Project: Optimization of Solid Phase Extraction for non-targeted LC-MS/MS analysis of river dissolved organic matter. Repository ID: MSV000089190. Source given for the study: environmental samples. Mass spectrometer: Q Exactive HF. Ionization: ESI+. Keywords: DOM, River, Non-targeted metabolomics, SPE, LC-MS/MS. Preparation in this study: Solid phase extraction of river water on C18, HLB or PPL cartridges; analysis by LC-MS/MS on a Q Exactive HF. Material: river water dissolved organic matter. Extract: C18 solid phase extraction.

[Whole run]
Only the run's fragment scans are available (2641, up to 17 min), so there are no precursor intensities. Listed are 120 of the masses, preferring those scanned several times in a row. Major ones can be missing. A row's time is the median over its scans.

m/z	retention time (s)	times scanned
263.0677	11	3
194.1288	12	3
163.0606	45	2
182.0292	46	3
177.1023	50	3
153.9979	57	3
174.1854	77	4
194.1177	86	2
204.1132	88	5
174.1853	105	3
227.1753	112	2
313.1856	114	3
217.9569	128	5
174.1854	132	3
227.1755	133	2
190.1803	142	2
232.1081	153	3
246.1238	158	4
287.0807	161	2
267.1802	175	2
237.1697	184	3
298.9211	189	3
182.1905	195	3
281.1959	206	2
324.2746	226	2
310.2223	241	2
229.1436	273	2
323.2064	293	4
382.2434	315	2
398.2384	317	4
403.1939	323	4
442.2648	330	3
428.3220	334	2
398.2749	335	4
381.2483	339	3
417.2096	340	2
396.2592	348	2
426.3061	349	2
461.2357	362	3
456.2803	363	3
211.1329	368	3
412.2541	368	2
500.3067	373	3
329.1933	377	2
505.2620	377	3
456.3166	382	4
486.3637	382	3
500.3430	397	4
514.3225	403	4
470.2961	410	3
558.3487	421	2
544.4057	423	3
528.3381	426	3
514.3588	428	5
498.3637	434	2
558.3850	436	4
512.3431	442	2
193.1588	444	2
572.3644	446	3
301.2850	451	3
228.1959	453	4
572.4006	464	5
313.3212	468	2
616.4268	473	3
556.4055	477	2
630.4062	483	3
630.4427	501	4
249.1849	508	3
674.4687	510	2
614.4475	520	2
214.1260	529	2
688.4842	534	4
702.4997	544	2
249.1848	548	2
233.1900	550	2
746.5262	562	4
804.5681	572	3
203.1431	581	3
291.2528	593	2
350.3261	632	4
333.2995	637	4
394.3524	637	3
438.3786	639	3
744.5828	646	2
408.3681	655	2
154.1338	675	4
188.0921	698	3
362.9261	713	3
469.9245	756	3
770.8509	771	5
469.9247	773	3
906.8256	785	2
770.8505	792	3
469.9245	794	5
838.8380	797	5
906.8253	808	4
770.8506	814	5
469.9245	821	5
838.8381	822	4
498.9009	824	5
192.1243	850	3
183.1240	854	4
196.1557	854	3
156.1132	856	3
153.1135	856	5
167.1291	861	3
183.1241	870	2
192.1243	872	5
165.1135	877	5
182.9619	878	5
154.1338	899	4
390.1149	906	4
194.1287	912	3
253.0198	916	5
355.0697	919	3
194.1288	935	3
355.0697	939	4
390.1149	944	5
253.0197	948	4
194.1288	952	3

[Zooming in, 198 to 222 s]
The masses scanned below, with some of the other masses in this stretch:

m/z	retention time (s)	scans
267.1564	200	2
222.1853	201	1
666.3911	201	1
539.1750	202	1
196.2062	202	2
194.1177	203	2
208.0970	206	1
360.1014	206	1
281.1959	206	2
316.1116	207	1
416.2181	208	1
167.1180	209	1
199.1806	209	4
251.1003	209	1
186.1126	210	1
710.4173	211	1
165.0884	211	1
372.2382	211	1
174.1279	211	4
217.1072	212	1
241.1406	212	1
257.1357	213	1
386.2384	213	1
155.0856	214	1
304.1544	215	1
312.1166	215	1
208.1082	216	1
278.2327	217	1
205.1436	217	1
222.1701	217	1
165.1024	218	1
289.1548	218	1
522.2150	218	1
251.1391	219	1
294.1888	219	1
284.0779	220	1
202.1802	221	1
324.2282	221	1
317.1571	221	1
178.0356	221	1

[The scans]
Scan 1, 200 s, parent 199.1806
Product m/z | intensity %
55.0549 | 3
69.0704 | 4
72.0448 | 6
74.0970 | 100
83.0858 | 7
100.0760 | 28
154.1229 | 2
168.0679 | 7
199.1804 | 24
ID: C11H23N2O+; most likely C11H22N2O as [M+H]+. No structure assigned. Class: Organic carbonic acids and derivatives.
Peaks: 199.1804: C11H23N2O+ (precursor) | 100.0760: C5H10NO+ | 83.0858: C6H11+ | 74.0970: C4H12N+ | 72.0448: C3H6NO+
Chance of each structure for C11H22N2O [M+H]+: 3-cyclohexyl-1,1-diethylurea, CCN(CC)C(=O)NC1CCCCC1: 0.20 | other: 0.80

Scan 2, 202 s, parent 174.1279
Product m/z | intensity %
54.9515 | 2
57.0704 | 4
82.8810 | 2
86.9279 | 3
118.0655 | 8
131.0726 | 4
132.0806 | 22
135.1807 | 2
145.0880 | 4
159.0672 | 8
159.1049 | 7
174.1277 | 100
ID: C12H16N+; most likely C12H15N as [M+H]+. No structure assigned.
Peaks: 174.1277: C12H16N+ (precursor) | 159.1049: C11H13N+• | 145.0880: C10H11N+• | 132.0806: C9H10N+ | 131.0726: C9H9N+• | 118.0655: C8H8N+ | 57.0704: C4H9+
Chance of each structure for C12H15N [M+H]+: 2,2,4-Trimethyl-1,2-dihydroquinoline, CC1=CC(C)(C)Nc2ccccc21: 0.33 | other: 0.67

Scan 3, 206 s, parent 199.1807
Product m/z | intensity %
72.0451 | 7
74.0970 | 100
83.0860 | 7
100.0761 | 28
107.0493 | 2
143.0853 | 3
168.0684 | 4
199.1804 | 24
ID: C11H23N2O+; most likely C11H22N2O as [M+H]+. No structure assigned.
Peaks: 199.1804: C11H23N2O+ (precursor) | 100.0761: C5H10NO+ | 83.0860: C6H11+ | 74.0970: C4H12N+ | 72.0451: C3H6NO+
Chance of each structure for C11H22N2O [M+H]+: 3-cyclohexyl-1,1-diethylurea, CCN(CC)C(=O)NC1CCCCC1: 0.20 | other: 0.80

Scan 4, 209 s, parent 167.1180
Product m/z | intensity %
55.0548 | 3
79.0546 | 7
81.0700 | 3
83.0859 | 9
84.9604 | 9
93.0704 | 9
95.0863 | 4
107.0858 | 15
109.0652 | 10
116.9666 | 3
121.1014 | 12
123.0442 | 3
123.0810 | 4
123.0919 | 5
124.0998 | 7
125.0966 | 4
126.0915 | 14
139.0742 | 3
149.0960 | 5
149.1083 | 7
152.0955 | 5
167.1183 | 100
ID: Ion formula C9H15N2O+; adduct and structure open.
Peaks: 167.1183: C9H15N2O+ (precursor) | 152.0955: C8H12N2O+• | 149.1083: C9H13N2+ | 126.0915: C7H12NO+ | 125.0966: C8H13O+ | 123.0919: C7H11N2+ | 123.0810: C8H11O+ | 109.0652: C7H9O+ | 107.0858: C8H11+ | 95.0863: C7H11+ | 93.0704: C7H9+ | 83.0859: C6H11+ | 81.0700: C6H9+ | 79.0546: C6H7+ | 55.0548: C4H7+

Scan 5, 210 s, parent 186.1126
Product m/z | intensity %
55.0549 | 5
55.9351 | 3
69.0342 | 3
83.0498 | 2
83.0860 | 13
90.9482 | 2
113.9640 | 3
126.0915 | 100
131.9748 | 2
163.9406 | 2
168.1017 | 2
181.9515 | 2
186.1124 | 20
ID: C9H16NO3+; most likely C9H15NO3 as [M+H]+. No structure assigned.
Peaks: 186.1124: C9H16NO3+ (precursor) | 126.0915: C7H12NO+ | 83.0860: C6H11+ | 55.0549: C4H7+

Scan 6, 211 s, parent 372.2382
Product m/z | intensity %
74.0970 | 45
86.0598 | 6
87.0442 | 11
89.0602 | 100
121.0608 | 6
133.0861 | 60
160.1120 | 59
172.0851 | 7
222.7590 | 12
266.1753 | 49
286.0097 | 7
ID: Tentative composition C19H34NO6+.
Peaks: 266.1753: C15H24NO3+ | 160.1120: C11H14N+ | 133.0861: C6H13O3+ | 89.0602: C4H9O2+ | 87.0442: C4H7O2+ | 86.0598: C4H8NO+ | 74.0970: C4H12N+

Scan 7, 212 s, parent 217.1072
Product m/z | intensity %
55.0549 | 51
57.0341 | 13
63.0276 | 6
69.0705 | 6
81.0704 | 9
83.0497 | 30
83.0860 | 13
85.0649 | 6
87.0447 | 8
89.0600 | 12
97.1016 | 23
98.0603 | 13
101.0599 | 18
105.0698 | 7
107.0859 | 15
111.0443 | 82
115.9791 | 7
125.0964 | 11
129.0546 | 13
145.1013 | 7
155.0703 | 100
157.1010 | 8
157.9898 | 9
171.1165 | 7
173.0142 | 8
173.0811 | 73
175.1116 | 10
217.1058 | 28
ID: C10H17O5+; most likely C10H16O5 as [M+H]+. No structure assigned.
Peaks: 217.1058: C10H17O5+ (precursor) | 173.0811: C8H13O4+ | 155.0703: C8H11O3+ | 129.0546: C6H9O3+ | 125.0964: C8H13O+ | 111.0443: C6H7O2+ | 107.0859: C8H11+ | 105.0698: C8H9+ | 101.0599: C5H9O2+ | 97.1016: C7H13+ | 89.0600: C4H9O2+ | 87.0447: C4H7O2+ | 85.0649: C5H9O+ | 83.0860: C6H11+ | 83.0497: C5H7O+ | 81.0704: C6H9+ | 69.0705: C5H9+ | 57.0341: C3H5O+ | 55.0549: C4H7+

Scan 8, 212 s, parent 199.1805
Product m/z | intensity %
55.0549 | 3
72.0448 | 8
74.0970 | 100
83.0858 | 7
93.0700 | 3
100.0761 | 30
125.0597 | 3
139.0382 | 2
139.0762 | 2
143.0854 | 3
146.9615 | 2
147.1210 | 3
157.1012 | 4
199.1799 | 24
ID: C11H23N2O+; most likely C11H22N2O as [M+H]+. No structure assigned. Class: Organic carbonic acids and derivatives.
Peaks: 199.1799: C11H23N2O+ (precursor) | 100.0761: C5H10NO+ | 83.0858: C6H11+ | 74.0970: C4H12N+ | 72.0448: C3H6NO+
Chance of each structure for C11H22N2O [M+H]+: 3-cyclohexyl-1,1-diethylurea, CCN(CC)C(=O)NC1CCCCC1: 0.20 | other: 0.80

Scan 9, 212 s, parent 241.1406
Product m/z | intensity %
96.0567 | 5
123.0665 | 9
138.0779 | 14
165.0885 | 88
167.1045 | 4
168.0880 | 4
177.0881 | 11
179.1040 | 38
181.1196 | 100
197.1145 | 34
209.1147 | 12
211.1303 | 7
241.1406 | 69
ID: Ranked ion formulas (unconfirmed): C9H17N6O2+ 0.32. Neutral losses: CH4O to 209.1147, C2H4O2 to 181.1196. Low-mass fragments fit 138.0779 C5H8N5+, 123.0665 C5H7N4+.

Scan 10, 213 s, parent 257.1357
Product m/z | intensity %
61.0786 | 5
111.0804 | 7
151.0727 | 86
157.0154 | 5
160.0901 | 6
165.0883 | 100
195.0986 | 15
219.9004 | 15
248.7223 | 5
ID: Tentative composition C9H17N6O3+.
Peaks: 195.0986: C7H11N6O+ | 165.0883: C6H9N6+
Chance of each structure for C9H16N6O3 [M+H]+: COCNc1nc(NCC=O)nc(NCOC)n1: 0.11 | N-[4,6-bis(methoxymethylamino)-1,3,5-triazin-2-yl]acetamide, COCNc1nc(NCOC)nc(NC(C)=O)n1: 0.05 | other: 0.84

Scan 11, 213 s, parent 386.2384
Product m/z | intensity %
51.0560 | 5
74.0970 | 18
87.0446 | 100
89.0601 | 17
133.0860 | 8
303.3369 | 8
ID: C16H36NO9+; most likely C16H32O9 as [M+NH4]+. No structure assigned.
Peaks: 133.0860: C6H13O3+ | 89.0601: C4H9O2+ | 87.0446: C4H7O2+
Chance of each structure for C16H32O9 [M+NH4]+: CC(=O)OCCOCCOCCOCCOCCOCCOCCO (in silico): 0.07 | COC(=O)CCOCCOCCOCCOCCOCCOCCO: 0.03 | other: 0.90

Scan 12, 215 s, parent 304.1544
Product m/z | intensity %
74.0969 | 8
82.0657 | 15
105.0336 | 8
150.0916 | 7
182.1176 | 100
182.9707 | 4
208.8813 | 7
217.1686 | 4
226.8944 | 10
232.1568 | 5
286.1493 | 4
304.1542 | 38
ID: Likely Cocaine, COC(=O)C1C(OC(=O)c2ccccc2)CC2CCC1N2C (C17H21NO4, [M+H]+). Class: Benzene and substituted derivatives.
Peaks: 304.1542: C17H22NO4+ (precursor) | 182.1176: C10H16NO2+ (*C1CC2CCC(C1C(=O)OC)N2C) | 150.0916: C9H12NO+ | 105.0336: C7H5O+ benzoyl | 82.0657: C5H8N+ | 74.0969: C4H12N+
Chance of each structure for C17H21NO4 [M+H]+: Cocaine, COC(=O)C1C(OC(=O)c2ccccc2)CC2CCC1N2C: 0.88 | other: 0.12

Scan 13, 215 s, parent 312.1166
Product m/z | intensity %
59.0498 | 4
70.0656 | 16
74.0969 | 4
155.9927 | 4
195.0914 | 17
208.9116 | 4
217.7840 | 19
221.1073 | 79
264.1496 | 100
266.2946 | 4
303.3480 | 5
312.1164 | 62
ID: [M+H]+ of C17H17N3OS; a weak lead is 6-piperazin-1-ylbenzo[b][1,4]benzothiazepine 11-oxide, O=S1c2ccccc2N=C(N2CCNCC2)c2ccccc21 or something close to it.
Peaks: 312.1164: C17H18N3OS+ (precursor) | 264.1496: C17H18N3+ | 221.1073: C15H13N2+ | 195.0914: C13H11N2+ | 70.0656: C4H8N+ | 59.0498: C3H7O+
Chance of each structure for C17H17N3OS [M+H]+: 6-piperazin-1-ylbenzo[b][1,4]benzothiazepine 11-oxide, O=S1c2ccccc2N=C(N2CCNCC2)c2ccccc21: 0.44 | other: 0.56

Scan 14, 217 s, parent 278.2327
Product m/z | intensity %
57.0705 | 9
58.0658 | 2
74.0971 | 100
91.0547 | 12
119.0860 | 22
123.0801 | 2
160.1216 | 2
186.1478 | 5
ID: Tentative composition C14H32NO4+.
Peaks: 119.0860: C9H11+ | 91.0547: C7H7+ | 74.0971: C4H12N+ | 57.0705: C4H9+

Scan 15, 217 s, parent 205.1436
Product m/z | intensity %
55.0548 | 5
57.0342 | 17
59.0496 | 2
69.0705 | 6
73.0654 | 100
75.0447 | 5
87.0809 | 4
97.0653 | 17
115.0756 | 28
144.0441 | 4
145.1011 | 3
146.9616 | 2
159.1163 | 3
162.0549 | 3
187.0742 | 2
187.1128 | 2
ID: C10H21O4+; most likely C10H20O4 as [M+H]+. No structure assigned.
Peaks: 115.0756: C6H11O2+ | 97.0653: C6H9O+ | 75.0447: C3H7O2+ | 73.0654: C4H9O+ | 69.0705: C5H9+ | 57.0342: C3H5O+ | 55.0548: C4H7+

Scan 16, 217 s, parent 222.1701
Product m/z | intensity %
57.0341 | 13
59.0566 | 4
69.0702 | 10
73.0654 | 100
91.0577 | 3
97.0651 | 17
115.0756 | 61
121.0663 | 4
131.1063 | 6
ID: Appears at about the same time as scan 15, and the two masses fit one molecule, C10H20O4, as [M+H]+ there and [M+NH4]+ here. So this ion is probably C10H24NO4+.
Peaks: 131.1063: C7H15O2+ | 115.0756: C6H11O2+ | 97.0651: C6H9O+ | 73.0654: C4H9O+ | 69.0702: C5H9+ | 57.0341: C3H5O+

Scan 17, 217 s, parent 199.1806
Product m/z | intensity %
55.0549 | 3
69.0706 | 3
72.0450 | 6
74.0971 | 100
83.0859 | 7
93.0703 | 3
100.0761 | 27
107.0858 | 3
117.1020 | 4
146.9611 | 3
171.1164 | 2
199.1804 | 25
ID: C11H23N2O+; most likely C11H22N2O as [M+H]+. No structure assigned. Class: Organic carbonic acids and derivatives.
Peaks: 199.1804: C11H23N2O+ (precursor) | 100.0761: C5H10NO+ | 83.0859: C6H11+ | 74.0971: C4H12N+ | 72.0450: C3H6NO+
Chance of each structure for C11H22N2O [M+H]+: 3-cyclohexyl-1,1-diethylurea, CCN(CC)C(=O)NC1CCCCC1: 0.20 | other: 0.80

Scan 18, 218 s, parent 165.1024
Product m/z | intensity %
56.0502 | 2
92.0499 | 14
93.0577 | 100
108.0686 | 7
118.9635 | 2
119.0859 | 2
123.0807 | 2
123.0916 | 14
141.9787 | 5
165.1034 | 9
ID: C9H13N2O+; most likely C9H12N2O as [M+H]+. No structure assigned. Class: Benzene and substituted derivatives.
Peaks: 165.1034: C9H13N2O+ (precursor) | 123.0916: C7H11N2+ | 93.0577: C6H7N+• | 92.0499: C6H6N+
Chance of each structure for C9H12N2O [M+H]+: N-methyl-N'-phenylacetohydrazide, CC(=O)N(C)Nc1ccccc1: 0.48 | other: 0.52

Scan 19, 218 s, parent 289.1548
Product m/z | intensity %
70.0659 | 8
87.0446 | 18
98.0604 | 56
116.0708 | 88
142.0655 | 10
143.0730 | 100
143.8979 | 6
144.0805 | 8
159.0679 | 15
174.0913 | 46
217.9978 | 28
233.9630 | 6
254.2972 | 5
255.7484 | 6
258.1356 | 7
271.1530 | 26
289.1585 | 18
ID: C16H21N2O3+; most likely C16H20N2O3 as [M+H]+. No structure assigned.
Peaks: 174.0913: C11H12NO+ | 159.0679: C10H9NO+• | 144.0805: C10H10N+ | 143.0730: C10H9N+• | 142.0655: C10H8N+ | 116.0708: C5H10NO2+ | 98.0604: C5H8NO+ | 87.0446: C4H7O2+ | 70.0659: C4H8N+

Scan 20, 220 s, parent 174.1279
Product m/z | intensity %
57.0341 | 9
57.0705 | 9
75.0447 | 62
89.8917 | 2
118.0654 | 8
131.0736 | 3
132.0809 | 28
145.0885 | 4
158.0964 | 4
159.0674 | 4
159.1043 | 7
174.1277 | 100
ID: C12H16N+; most likely C12H15N as [M+H]+. No structure assigned.

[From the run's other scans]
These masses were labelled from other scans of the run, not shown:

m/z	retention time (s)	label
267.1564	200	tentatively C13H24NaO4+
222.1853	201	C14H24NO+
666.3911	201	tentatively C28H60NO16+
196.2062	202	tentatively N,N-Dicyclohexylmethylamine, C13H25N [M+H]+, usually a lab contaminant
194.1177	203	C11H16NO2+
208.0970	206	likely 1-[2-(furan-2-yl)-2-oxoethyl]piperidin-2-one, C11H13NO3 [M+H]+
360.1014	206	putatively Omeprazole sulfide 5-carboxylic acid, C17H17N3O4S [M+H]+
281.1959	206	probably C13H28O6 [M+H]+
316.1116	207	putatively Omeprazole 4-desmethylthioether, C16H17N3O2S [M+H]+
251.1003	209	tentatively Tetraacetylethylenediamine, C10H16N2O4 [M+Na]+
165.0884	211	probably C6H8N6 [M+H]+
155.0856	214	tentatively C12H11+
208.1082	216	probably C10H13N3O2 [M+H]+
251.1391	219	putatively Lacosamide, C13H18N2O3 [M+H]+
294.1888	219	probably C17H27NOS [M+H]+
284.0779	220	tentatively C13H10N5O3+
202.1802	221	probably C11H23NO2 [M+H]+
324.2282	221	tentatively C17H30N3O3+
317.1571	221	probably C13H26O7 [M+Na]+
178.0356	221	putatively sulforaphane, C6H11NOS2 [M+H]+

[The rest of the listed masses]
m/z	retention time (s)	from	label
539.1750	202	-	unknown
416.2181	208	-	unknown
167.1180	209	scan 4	C9H15N2O+
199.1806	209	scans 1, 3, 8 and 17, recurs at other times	probably C11H22N2O [M+H]+ (perhaps background, or a peak's tail)
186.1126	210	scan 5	probably C9H15NO3 [M+H]+
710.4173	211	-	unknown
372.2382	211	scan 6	tentatively C19H34NO6+
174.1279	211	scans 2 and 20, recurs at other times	probably C12H15N [M+H]+ (perhaps background, or a peak's tail)
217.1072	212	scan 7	probably C10H16O5 [M+H]+
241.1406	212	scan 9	unknown
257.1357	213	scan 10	tentatively C9H17N6O3+
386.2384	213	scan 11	probably C16H32O9 [M+NH4]+
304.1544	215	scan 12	likely Cocaine, C17H21NO4 [M+H]+
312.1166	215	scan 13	tentatively 6-piperazin-1-ylbenzo[b][1,4]benzothiazepine 11-oxide or an isomer, C17H17N3OS [M+H]+
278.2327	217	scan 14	tentatively C14H32NO4+
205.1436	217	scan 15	probably C10H20O4 [M+H]+
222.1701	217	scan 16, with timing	probably [M+NH4]+ of the molecule that gives 205.1436 (C10H20O4)
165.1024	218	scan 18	probably C9H12N2O [M+H]+
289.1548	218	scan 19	probably C16H20N2O3 [M+H]+
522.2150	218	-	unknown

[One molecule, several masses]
- At 217 s, 2 masses probably come from one molecule, C10H20O4: 205.1436 [M+H]+ and 222.1701 [M+NH4]+.